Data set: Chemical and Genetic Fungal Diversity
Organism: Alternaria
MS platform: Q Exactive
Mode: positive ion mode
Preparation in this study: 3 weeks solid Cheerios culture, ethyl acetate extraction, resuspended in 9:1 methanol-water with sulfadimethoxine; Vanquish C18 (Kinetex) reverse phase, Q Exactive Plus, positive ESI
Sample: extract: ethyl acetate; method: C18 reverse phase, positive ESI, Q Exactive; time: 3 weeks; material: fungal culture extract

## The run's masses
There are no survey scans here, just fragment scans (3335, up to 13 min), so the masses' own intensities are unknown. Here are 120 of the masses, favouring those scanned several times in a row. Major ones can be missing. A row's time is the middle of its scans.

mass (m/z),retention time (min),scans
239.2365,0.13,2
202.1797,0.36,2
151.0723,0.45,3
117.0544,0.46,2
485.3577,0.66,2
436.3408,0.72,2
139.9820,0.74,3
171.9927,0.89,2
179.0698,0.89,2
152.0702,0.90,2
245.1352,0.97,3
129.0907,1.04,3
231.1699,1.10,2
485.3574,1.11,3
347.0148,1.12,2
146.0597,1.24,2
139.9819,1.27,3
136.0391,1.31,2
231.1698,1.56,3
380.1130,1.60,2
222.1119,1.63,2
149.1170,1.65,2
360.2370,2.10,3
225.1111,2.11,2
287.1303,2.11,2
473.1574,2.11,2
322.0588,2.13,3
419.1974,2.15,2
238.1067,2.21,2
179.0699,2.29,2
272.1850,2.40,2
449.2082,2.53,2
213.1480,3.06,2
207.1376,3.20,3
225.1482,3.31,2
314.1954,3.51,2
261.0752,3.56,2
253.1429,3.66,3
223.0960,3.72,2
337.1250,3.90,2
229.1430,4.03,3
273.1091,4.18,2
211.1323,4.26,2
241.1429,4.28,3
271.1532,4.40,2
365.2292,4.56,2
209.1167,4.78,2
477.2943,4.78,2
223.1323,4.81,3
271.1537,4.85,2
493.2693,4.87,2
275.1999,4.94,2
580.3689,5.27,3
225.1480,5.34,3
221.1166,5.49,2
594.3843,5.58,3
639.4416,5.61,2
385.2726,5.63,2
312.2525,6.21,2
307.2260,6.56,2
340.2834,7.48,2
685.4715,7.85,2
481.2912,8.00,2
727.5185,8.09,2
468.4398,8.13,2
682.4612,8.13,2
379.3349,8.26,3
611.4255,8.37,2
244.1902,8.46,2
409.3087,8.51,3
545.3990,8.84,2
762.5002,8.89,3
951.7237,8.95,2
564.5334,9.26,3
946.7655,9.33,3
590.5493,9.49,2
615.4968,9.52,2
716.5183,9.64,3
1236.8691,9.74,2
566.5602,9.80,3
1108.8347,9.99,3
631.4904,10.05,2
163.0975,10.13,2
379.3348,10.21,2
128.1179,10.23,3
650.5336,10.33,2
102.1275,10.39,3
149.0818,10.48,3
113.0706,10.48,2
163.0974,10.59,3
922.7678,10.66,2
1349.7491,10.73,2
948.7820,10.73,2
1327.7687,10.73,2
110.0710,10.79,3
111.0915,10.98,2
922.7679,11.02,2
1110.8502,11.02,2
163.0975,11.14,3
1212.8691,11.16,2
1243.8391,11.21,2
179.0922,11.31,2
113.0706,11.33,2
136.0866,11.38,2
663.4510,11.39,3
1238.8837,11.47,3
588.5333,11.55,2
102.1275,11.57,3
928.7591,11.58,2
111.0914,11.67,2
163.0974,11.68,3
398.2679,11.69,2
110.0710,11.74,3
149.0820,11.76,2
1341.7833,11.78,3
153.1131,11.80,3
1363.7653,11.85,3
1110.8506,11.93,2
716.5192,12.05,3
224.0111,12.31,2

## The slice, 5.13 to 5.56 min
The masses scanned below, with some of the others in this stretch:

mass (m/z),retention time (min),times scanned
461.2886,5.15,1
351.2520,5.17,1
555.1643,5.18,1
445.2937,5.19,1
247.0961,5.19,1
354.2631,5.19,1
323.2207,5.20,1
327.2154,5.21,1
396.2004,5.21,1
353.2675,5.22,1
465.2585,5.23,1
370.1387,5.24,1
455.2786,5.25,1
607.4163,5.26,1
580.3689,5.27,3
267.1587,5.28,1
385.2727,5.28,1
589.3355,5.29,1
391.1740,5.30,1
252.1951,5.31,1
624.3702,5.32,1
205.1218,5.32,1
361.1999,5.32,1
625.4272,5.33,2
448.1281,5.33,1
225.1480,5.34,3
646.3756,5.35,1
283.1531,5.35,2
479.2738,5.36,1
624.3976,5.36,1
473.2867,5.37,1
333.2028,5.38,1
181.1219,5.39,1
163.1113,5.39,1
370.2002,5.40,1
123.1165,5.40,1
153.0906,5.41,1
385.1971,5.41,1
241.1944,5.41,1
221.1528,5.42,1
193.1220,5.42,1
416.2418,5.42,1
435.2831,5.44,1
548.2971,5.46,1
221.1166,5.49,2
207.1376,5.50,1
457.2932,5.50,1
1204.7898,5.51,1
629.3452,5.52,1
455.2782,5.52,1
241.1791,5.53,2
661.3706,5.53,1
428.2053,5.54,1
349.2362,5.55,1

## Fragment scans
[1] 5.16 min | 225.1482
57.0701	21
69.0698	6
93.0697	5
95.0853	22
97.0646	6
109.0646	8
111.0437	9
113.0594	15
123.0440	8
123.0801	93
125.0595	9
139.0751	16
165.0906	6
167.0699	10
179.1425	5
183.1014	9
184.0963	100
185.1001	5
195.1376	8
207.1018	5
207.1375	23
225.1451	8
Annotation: Likely formula C13H20O3 ([M+H]+, ion C13H21O3+).
Peaks: 57.0701: C4H9+ (C9H12O3 lost) | 69.0698: C5H9+ (C8H12O3 lost) | 93.0697: C7H9+ (C6H12O3 lost) | 95.0853: C7H11+ (C6H10O3 lost) | 97.0646: C6H9O+ (C7H12O2 lost) | 109.0646: C7H9O+ (C6H12O2 lost) | 111.0437: C6H7O2+ (C7H14O lost) | 113.0594: C6H9O2+ (C7H12O lost) | 123.0440: C7H7O2+ (C6H14O lost) | 123.0801: C8H11O+ (C5H10O2 lost) | 125.0595: C7H9O2+ (C6H12O lost) | 139.0751: C8H11O2+ (C5H10O lost) | 165.0906: C10H13O2+ (C3H8O lost) | 167.0699: C9H11O3+ (C4H10 lost) | 179.1425: C12H19O+ (CH2O2 lost) | 183.1014: C10H15O3+ (C3H6 lost) | 195.1376: C12H19O2+ (CH2O lost) | 207.1375: C13H19O2+ (H2O lost)

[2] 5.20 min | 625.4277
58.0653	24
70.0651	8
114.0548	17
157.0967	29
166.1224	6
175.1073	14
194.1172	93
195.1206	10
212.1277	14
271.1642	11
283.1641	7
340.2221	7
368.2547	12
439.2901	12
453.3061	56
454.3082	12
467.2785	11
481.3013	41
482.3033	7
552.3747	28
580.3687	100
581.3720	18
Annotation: Likely formula C31H53N5O7 ([M+NH4]+, ion C31H57N6O7+).
Peaks: 58.0653: C3H8N+ | 70.0651: C4H8N+ | 114.0548: C5H8NO2+ | 157.0967: C7H13N2O2+ | 166.1224: C10H16NO+ | 175.1073: C7H15N2O3+ | 194.1172: C11H16NO2+ | 212.1277: C11H18NO3+ | 271.1642: C13H23N2O4+ | 283.1641: C14H23N2O4+ | 340.2221: C17H30N3O4+ | 439.2901: C22H39N4O5+ (C9H18N2O2 lost) | 453.3061: C23H41N4O5+ (C8H16N2O2 lost) | 481.3013: C24H41N4O6+ (C7H16N2O lost) | 552.3747: C28H50N5O6+ (C3H7NO lost) | 580.3687: C29H50N5O7+ (C2H7N lost)
Candidates for C31H53N5O7 [M+NH4]+, with the chance of each: CCC(C)C1NC(=O)C2CCCN2C(=O)C(C(C)CC)OC(=O)CCNC(=O)C(C)N(C)C(=O)C(C(C)CC)N(C)C1=O, p=19% | not listed, p=81%

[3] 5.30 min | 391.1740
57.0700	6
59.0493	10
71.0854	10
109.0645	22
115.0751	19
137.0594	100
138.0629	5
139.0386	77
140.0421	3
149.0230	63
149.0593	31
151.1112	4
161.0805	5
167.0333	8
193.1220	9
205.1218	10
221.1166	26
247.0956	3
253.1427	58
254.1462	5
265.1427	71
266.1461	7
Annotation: Best ion formula, uncertain: C21H27O7+.
Peaks: 57.0700: C4H9+ | 59.0493: C3H7O+ | 71.0854: C5H11+ | 109.0645: C7H9O+ | 115.0751: C6H11O2+ | 137.0594: C8H9O2+ | 139.0386: C7H7O3+ | 149.0230: C8H5O3+ | 149.0593: C9H9O2+ | 161.0805: C7H13O4+ | 167.0333: C8H7O4+ | 193.1220: C12H17O2+ (C9H10O5 lost) | 205.1218: C13H17O2+ (C8H10O5 lost) | 221.1166: C13H17O3+ (C8H10O4 lost) | 253.1427: C14H21O4+ (C7H6O3 lost) | 265.1427: C15H21O4+ (C6H6O3 lost)

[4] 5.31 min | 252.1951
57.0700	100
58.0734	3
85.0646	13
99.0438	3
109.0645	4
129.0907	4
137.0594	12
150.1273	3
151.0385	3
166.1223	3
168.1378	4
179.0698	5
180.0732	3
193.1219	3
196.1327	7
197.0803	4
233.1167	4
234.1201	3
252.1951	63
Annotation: Composition C15H26NO2+; not identified further.
Peaks: 57.0700: C4H9+ (C11H17NO2 lost) | 85.0646: C5H9O+ (C10H17NO lost) | 129.0907: C7H13O2+ (C8H13N lost) | 137.0594: C8H9O2+ (C7H17N lost) | 168.1378: C10H18NO+ (C5H8O lost) | 196.1327: C11H18NO2+ (C4H8 lost) | 252.1951: C15H26NO2+ (precursor)

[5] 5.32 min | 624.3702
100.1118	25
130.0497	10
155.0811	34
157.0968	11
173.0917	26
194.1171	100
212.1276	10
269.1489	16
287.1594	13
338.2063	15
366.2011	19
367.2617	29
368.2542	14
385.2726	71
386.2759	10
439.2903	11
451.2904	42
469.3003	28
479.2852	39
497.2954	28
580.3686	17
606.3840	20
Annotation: Low-mass fragments fit 173.0917 C7H13N2O3+, 157.0968 C7H13N2O2+, 155.0811 C7H11N2O2+, 130.0497 C5H8NO3+, 100.1118 C6H14N+. Tentative formulas, best first: C29H50N7O8+, score 0.24. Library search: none.

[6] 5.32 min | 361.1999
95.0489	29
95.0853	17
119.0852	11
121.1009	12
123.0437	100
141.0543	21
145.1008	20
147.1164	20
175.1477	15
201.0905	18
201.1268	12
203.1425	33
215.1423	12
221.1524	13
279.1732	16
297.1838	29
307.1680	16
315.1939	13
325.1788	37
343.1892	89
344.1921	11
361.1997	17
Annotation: Composition C21H29O5+; not identified further. Likely class: Prenol lipids.
Peaks: 95.0489: C6H7O+ | 95.0853: C7H11+ | 119.0852: C9H11+ | 121.1009: C9H13+ | 123.0437: C7H7O2+ | 141.0543: C7H9O3+ | 145.1008: C11H13+ | 147.1164: C11H15+ | 175.1477: C13H19+ (C8H10O5 lost) | 201.0905: C13H13O2+ (C8H16O3 lost) | 201.1268: C14H17O+ (C7H12O4 lost) | 203.1425: C14H19O+ (C7H10O4 lost) | 215.1423: C15H19O+ (C6H10O4 lost) | 221.1524: C14H21O2+ (C7H8O3 lost) | 279.1732: C20H23O+ | 297.1838: C20H25O2+ (CH2O2 + H2O lost) | 307.1680: C21H23O2+ (3 H2O lost) | 315.1939: C20H27O3+ (CH2O2 lost) | 325.1788: C21H25O3+ (2 H2O lost) | 343.1892: C21H27O4+ (H2O lost) | 361.1997: C21H29O5+ (precursor)

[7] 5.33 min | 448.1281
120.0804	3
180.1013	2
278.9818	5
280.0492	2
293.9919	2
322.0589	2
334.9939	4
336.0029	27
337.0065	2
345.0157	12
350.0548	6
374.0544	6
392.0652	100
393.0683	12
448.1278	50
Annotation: Reads as metal adduct ion.

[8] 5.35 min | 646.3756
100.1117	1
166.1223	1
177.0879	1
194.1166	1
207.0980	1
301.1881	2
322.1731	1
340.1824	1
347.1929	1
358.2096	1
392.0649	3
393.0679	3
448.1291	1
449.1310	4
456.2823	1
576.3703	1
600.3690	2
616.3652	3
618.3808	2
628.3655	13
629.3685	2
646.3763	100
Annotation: Likely formula C31H53N5O8 ([M+Na]+, ion C31H53N5NaO8+). Likely class: Peptidomimetics.
Peaks: 100.1117: C6H14N+ | 166.1223: C10H16NO+ | 177.0879: C9H14NaO2+ | 194.1166: C11H16NO2+ | 301.1881: C16H26N2NaO2+ | 322.1731: C14H25N3NaO4+ | 358.2096: C18H29N3NaO3+ | 456.2823: C24H39N3NaO4+ (C7H14N2O4 lost) | 576.3703: C28H51N5NaO6+ (C3H2O2 lost) | 616.3652: C30H51N5NaO7+ (CH2O lost) | 618.3808: C30H53N5NaO7+ (CO lost) | 628.3655: C31H51N5NaO7+ (H2O lost) | 646.3763: C31H53N5NaO8+ (precursor)

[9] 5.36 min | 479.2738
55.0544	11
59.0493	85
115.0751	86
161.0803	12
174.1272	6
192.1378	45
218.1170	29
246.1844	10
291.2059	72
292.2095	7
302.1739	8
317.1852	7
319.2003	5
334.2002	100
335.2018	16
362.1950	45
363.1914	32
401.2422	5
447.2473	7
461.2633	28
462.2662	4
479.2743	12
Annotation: Likely formula C25H38N2O7 ([M+H]+, ion C25H39N2O7+).
Peaks: 55.0544: C4H7+ | 59.0493: C3H7O+ | 115.0751: C6H11O2+ | 161.0803: C7H13O4+ | 174.1272: C12H16N+ | 192.1378: C12H18NO+ | 218.1170: C13H16NO2+ | 246.1844: C16H24NO+ | 291.2059: C17H27N2O2+ (C8H12O5 lost) | 302.1739: C18H24NO3+ (C7H15NO4 lost) | 317.1852: C18H25N2O3+ (C7H14O4 lost) | 319.2003: C18H27N2O3+ (C7H12O4 lost) | 334.2002: C19H28NO4+ (C6H11NO3 lost) | 362.1950: C20H28NO5+ (C5H11NO2 lost) | 363.1914: C19H27N2O5+ (C6H12O2 lost) | 401.2422: C23H33N2O4+ (C2H6O3 lost) | 447.2473: C24H35N2O6+ (CH4O lost) | 461.2633: C25H37N2O6+ (H2O lost) | 479.2743: C25H39N2O7+ (precursor)

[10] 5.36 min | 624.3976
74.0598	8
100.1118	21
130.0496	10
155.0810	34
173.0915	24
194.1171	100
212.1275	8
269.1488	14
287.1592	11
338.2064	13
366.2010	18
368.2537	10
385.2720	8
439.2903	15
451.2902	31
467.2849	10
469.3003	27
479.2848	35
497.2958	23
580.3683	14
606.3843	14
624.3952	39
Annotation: Likely formula C31H53N5O8 ([M+H]+, ion C31H54N5O8+). Likely class: Peptidomimetics.
Peaks: 74.0598: C3H8NO+ | 100.1118: C6H14N+ | 130.0496: C5H8NO3+ | 155.0810: C7H11N2O2+ | 173.0915: C7H13N2O3+ | 194.1171: C11H16NO2+ | 212.1275: C11H18NO3+ | 269.1488: C13H21N2O4+ | 287.1592: C13H23N2O5+ | 338.2064: C17H28N3O4+ | 366.2010: C18H28N3O5+ | 368.2537: C19H34N3O4+ | 385.2720: C25H37O3+ | 439.2903: C22H39N4O5+ (C9H15NO3 lost) | 451.2902: C23H39N4O5+ (C8H15NO3 lost) | 467.2849: C23H39N4O6+ (C8H15NO2 lost) | 469.3003: C23H41N4O6+ (C8H13NO2 lost) | 479.2848: C24H39N4O6+ (C7H15NO2 lost) | 497.2958: C24H41N4O7+ (C7H13NO lost) | 580.3683: C29H50N5O7+ (C2H4O lost) | 606.3843: C31H52N5O7+ (H2O lost) | 624.3952: C31H54N5O8+ (precursor)

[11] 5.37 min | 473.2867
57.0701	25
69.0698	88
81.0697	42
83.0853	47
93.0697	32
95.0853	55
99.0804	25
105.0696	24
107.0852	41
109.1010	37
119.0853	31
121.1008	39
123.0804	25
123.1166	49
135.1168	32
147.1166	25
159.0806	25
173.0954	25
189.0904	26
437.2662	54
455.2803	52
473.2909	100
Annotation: Composition C28H41O6+; not identified further.
Peaks: 57.0701: C4H9+ | 69.0698: C5H9+ | 81.0697: C6H9+ | 83.0853: C6H11+ | 93.0697: C7H9+ | 95.0853: C7H11+ | 99.0804: C6H11O+ | 105.0696: C8H9+ | 107.0852: C8H11+ | 109.1010: C8H13+ | 119.0853: C9H11+ | 121.1008: C9H13+ | 123.0804: C8H11O+ | 123.1166: C9H15+ | 135.1168: C10H15+ | 147.1166: C11H15+ | 159.0806: C11H11O+ | 173.0954: C12H13O+ | 189.0904: C12H13O2+ | 437.2662: C28H37O4+ (2 H2O lost) | 473.2909: C28H41O6+ (precursor)

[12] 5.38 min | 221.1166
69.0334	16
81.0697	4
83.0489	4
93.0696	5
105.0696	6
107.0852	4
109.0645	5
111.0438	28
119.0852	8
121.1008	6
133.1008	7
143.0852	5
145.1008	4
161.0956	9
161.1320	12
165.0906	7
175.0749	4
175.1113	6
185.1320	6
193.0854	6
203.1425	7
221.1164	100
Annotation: Composition C13H17O3+; not identified further.
Peaks: 69.0334: C4H5O+ (C9H12O2 lost) | 81.0697: C6H9+ (C7H8O3 lost) | 83.0489: C5H7O+ (C8H10O2 lost) | 93.0696: C7H9+ (C6H8O3 lost) | 105.0696: C8H9+ (C5H8O3 lost) | 107.0852: C8H11+ (C5H6O3 lost) | 109.0645: C7H9O+ (C6H8O2 lost) | 111.0438: C6H7O2+ (C7H10O lost) | 119.0852: C9H11+ (C4H6O3 lost) | 121.1008: C9H13+ (C4H4O3 lost) | 133.1008: C10H13+ (C3H4O3 lost) | 143.0852: C11H11+ (C2H6O3 lost) | 145.1008: C11H13+ (C2H4O3 lost) | 161.0956: C11H13O+ (C2H4O2 lost) | 165.0906: C10H13O2+ (C3H4O lost) | 175.0749: C11H11O2+ (C2H6O lost) | 175.1113: C12H15O+ (CH2O2 lost) | 193.0854: C11H13O3+ (C2H4 lost) | 221.1164: C13H17O3+ (precursor)

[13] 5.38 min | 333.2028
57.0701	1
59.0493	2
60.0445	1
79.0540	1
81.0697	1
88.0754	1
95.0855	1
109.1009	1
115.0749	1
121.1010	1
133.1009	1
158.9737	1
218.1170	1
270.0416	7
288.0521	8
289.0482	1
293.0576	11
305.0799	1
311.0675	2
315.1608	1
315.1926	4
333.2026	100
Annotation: Best ion formula, uncertain: C18H30NaO4+.

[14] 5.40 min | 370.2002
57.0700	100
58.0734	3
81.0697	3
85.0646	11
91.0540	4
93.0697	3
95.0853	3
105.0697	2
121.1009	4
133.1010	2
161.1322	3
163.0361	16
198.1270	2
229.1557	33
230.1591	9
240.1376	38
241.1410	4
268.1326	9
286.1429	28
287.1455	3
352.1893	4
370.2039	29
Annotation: Best ion formula, uncertain: C22H28NO4+.
Peaks: 57.0700: C4H9+ | 85.0646: C5H9O+ | 240.1376: C16H18NO+ (C6H10O3 lost) | 268.1326: C17H18NO2+ (C5H10O2 lost) | 286.1429: C17H20NO3+ (C5H8O lost) | 352.1893: C22H26NO3+ (H2O lost) | 370.2039: C22H28NO4+ (precursor)

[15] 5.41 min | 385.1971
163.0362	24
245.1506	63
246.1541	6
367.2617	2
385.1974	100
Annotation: Likely formula C21H30O5 ([M+Na]+, ion C21H30NaO5+).
Peaks: 163.0362: C7H8NaO3+ | 245.1506: C14H22NaO2+ (C7H8O3 lost) | 385.1974: C21H30NaO5+ (precursor)
Candidates for C21H30O5 [M+Na]+, with the chance of each: Talarolutin A, CC1CC(=O)C2=C(O1)OC1(C)CCC3C(C)(C)C(O)CC(=O)C3(C)C1C2, p=6% | CC1CC(=O)C2=C(O1)OC1(C)CCC3(O)C(C)(C)CCC(=O)C3(C)C1C2, p=4% | not listed, p=90%

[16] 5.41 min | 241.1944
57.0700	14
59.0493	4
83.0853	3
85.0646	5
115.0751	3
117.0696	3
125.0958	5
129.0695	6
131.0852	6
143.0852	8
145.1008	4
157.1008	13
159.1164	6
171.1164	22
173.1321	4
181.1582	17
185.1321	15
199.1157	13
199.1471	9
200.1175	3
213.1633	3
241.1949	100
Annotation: Best ion formula, uncertain: C18H25+.
Peaks: 57.0700: C4H9+ (C14H16 lost) | 83.0853: C6H11+ (C12H14 lost) | 117.0696: C9H9+ (C9H16 lost) | 129.0695: C10H9+ (C8H16 lost) | 131.0852: C10H11+ (C8H14 lost) | 143.0852: C11H11+ (C7H14 lost) | 145.1008: C11H13+ (C7H12 lost) | 157.1008: C12H13+ (C6H12 lost) | 159.1164: C12H15+ (C6H10 lost) | 171.1164: C13H15+ (C5H10 lost) | 173.1321: C13H17+ (C5H8 lost) | 185.1321: C14H17+ (C4H8 lost) | 199.1471: C15H19+ (C3H6 lost) | 213.1633: C16H21+ (C2H4 lost) | 241.1949: C18H25+ (precursor)
Candidates for C18H24 [M+H]+, with the chance of each: C=C1C=C2CCCC3CC=CC4(C1C4(C)C)C23C, p=14% | not listed, p=86%

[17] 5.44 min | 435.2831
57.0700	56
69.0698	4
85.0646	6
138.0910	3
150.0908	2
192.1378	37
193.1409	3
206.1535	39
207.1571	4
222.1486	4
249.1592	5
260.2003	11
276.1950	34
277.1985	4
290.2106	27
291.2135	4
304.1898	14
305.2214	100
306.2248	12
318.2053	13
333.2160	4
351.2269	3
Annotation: Best ion formula, uncertain: C24H39N2O5+. A better scan would help confirm this.
Peaks: 57.0700: C4H9+ | 69.0698: C5H9+ | 85.0646: C5H9O+ | 192.1378: C12H18NO+ | 206.1535: C13H20NO+ | 249.1592: C14H21N2O2+ (C10H18O3 lost) | 260.2003: C17H26NO+ (C7H13NO4 lost) | 276.1950: C17H26NO2+ (C7H13NO3 lost) | 290.2106: C18H28NO2+ (C6H11NO3 lost) | 304.1898: C18H26NO3+ (C6H13NO2 lost) | 305.2214: C18H29N2O2+ (C6H10O3 lost) | 318.2053: C19H28NO3+ (C5H11NO2 lost)

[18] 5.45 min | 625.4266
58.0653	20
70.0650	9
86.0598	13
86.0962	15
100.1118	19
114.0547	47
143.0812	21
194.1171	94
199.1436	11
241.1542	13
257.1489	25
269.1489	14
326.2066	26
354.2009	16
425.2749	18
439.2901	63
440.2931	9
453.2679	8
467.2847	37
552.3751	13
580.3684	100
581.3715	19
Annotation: Best ion formula, uncertain: C31H57N6O7+. Another ion of the same compound would help confirm this.
Peaks: 58.0653: C3H8N+ | 70.0650: C4H8N+ | 86.0598: C4H8NO+ | 86.0962: C5H12N+ | 100.1118: C6H14N+ | 114.0547: C5H8NO2+ | 143.0812: C6H11N2O2+ | 194.1171: C11H16NO2+ | 199.1436: C10H19N2O2+ | 241.1542: C12H21N2O3+ | 257.1489: C12H21N2O4+ | 269.1489: C13H21N2O4+ | 326.2066: C16H28N3O4+ | 354.2009: C17H28N3O5+ | 425.2749: C21H37N4O5+ | 439.2901: C22H39N4O5+ (C9H18N2O2 lost) | 467.2847: C23H39N4O6+ (C8H18N2O lost) | 552.3751: C28H50N5O6+ (C3H7NO lost) | 580.3684: C29H50N5O7+ (C2H7N lost)

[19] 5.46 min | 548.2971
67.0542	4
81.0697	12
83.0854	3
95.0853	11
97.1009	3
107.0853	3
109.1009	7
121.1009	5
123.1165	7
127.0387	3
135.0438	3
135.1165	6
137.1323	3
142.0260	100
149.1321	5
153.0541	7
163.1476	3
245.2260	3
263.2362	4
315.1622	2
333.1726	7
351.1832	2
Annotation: [M+H]+ of C26H46NO9P; best candidate, uncertain: AKML D, CC1CCCC=CCCCCCCCCC(O)C(O)C2OC2C(OP(=O)(O)OCCN)CC=CC(=O)O1.
Peaks: 67.0542: C5H7+ | 81.0697: C6H9+ | 95.0853: C7H11+ | 109.1009: C8H13+ | 121.1009: C9H13+ | 123.1165: C9H15+ | 135.1165: C10H15+ | 142.0260: C2H9NO4P+ | 149.1321: C11H17+ | 153.0541: C8H9O3+ | 263.2362: C18H31O+
Candidates for C26H46NO9P [M+H]+, with the chance of each: AKML D, CC1CCCC=CCCCCCCCCC(O)C(O)C2OC2C(OP(=O)(O)OCCN)CC=CC(=O)O1, p=67% | not listed, p=33%

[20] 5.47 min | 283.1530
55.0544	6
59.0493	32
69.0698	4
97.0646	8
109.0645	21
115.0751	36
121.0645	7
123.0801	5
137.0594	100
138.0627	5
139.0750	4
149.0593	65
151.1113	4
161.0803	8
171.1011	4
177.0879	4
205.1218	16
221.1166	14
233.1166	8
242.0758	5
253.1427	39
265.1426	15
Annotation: Composition C15H23O5+; not identified further.
Peaks: 55.0544: C4H7+ | 59.0493: C3H7O+ | 97.0646: C6H9O+ (C9H14O4 lost) | 109.0645: C7H9O+ (C8H14O4 lost) | 115.0751: C6H11O2+ (C9H12O3 lost) | 121.0645: C8H9O+ (C7H14O4 lost) | 123.0801: C8H11O+ (C7H12O4 lost) | 137.0594: C8H9O2+ (C7H14O3 lost) | 139.0750: C8H11O2+ (C7H12O3 lost) | 149.0593: C9H9O2+ (C6H14O3 lost) | 151.1113: C10H15O+ (C5H8O4 lost) | 161.0803: C7H13O4+ (C8H10O lost) | 205.1218: C13H17O2+ (C2H6O3 lost) | 221.1166: C13H17O3+ (C2H6O2 lost) | 233.1166: C14H17O3+ | 253.1427: C14H21O4+ (CH2O lost) | 265.1426: C15H21O4+ (H2O lost)

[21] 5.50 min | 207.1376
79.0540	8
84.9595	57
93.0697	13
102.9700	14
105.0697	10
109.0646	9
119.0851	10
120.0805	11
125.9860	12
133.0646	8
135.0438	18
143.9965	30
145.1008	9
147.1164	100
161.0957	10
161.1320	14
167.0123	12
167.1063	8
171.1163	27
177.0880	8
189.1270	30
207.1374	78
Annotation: Mass differences fit H2O to 189.1270, 2 H2O to 171.1163, CH2O2 to 161.1320, C2H4O2 to 147.1164. Low-mass fragments fit 167.1063 C10H15O2+, 161.1320 C12H17+, 147.1164 C11H15+, 145.1008 C11H13+, 119.0851 C9H11+, 109.0646 C7H9O+, 105.0697 C8H9+, 93.0697 C7H9+, 79.0540 C6H7+. No confident formula. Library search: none.

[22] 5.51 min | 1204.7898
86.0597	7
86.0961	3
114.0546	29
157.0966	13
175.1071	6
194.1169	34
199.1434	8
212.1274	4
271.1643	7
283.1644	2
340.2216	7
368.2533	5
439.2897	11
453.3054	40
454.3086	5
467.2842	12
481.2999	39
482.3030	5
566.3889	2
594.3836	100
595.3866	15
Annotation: Likely formula C30H51N5O7 ([2M+NH4]+, ion C60H106N11O14+). Another ion of the same compound would help confirm this.
Peaks: 86.0597: C4H8NO+ | 114.0546: C5H8NO2+ | 157.0966: C7H13N2O2+ | 175.1071: C7H15N2O3+ | 194.1169: C11H16NO2+ | 199.1434: C10H19N2O2+ | 212.1274: C11H18NO3+ | 271.1643: C13H23N2O4+ | 340.2216: C17H30N3O4+ | 368.2533: C19H34N3O4+

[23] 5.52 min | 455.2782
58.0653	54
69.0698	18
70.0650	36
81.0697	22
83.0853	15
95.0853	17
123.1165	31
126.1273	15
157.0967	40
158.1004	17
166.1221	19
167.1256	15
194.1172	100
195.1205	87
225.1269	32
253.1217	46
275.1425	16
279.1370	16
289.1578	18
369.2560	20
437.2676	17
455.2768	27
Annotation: Mass differences fit H2O to 437.2676. Low-mass fragments fit 166.1221 C10H16NO+, 157.0967 C7H13N2O2+, 126.1273 C8H16N+, 123.1165 C9H15+, 95.0853 C7H11+, 83.0853 C6H11+, 81.0697 C6H9+, 70.0650 C4H8N+, 69.0698 C5H9+, 58.0653 C3H8N+. Commonly read as 70.0650 (proline immonium), though other structures fit. No confident formula. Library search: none.

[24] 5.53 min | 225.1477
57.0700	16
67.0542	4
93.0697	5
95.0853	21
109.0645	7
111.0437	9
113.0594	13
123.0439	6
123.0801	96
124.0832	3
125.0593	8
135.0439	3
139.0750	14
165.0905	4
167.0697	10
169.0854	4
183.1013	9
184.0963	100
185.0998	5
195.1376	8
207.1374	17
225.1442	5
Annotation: Likely formula C13H20O3 ([M+H]+, ion C13H21O3+).
Peaks: 57.0700: C4H9+ (C9H12O3 lost) | 93.0697: C7H9+ (C6H12O3 lost) | 95.0853: C7H11+ (C6H10O3 lost) | 109.0645: C7H9O+ (C6H12O2 lost) | 111.0437: C6H7O2+ (C7H14O lost) | 113.0594: C6H9O2+ (C7H12O lost) | 123.0439: C7H7O2+ (C6H14O lost) | 123.0801: C8H11O+ (C5H10O2 lost) | 125.0593: C7H9O2+ (C6H12O lost) | 139.0750: C8H11O2+ (C5H10O lost) | 165.0905: C10H13O2+ (C3H8O lost) | 167.0697: C9H11O3+ (C4H10 lost) | 183.1013: C10H15O3+ (C3H6 lost) | 195.1376: C12H19O2+ (CH2O lost) | 207.1374: C13H19O2+ (H2O lost)

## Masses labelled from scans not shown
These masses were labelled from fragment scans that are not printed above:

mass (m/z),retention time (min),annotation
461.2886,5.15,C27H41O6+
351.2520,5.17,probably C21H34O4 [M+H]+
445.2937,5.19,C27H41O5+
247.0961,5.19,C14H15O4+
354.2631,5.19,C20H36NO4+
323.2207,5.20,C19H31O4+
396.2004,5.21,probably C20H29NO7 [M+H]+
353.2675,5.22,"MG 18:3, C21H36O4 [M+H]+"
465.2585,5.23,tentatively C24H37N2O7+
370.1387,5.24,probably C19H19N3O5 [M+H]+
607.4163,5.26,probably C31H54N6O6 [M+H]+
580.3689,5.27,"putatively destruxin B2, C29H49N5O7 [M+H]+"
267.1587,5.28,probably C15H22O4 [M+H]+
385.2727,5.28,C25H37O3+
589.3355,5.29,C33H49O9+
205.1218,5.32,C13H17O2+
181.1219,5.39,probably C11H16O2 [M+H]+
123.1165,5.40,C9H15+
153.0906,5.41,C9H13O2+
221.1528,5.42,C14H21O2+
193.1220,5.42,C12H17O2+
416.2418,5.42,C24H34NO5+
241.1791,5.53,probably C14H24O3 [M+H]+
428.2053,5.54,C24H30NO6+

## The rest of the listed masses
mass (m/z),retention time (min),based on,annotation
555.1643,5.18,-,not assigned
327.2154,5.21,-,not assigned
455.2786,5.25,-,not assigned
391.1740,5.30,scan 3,tentatively C21H27O7+
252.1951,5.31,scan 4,C15H26NO2+
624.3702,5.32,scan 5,not assigned
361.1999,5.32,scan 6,C21H29O5+
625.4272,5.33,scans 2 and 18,probably C31H53N5O7 [M+NH4]+
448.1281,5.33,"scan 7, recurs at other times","probably a metal adduct ion (perhaps background, or a peak's tail)"
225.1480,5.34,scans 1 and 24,probably C13H20O3 [M+H]+
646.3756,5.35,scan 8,probably C31H53N5O8 [M+Na]+
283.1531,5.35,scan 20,C15H23O5+
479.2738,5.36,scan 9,probably C25H38N2O7 [M+H]+
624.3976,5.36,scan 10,probably C31H53N5O8 [M+H]+
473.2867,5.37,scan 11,C28H41O6+
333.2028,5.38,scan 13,tentatively C18H30NaO4+
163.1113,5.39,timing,probably [M+H-H2O]+ of the molecule that gives 181.1219 (C11H16O2)
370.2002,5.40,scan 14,tentatively C22H28NO4+
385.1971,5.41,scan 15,probably C21H30O5 [M+Na]+
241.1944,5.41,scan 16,tentatively C18H25+
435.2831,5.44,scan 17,tentatively C24H39N2O5+
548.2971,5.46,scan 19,"tentatively AKML D, C26H46NO9P [M+H]+"
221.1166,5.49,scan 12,C13H17O3+
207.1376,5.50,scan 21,not assigned
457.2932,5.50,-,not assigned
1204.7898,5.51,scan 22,probably C30H51N5O7 [2M+NH4]+
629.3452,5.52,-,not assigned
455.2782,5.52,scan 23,not assigned
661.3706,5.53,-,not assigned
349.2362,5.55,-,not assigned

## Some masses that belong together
- At 5.39 min, 2 masses probably come from one molecule, C11H16O2: 181.1219 [M+H]+ and 163.1113 [M+H-H2O]+.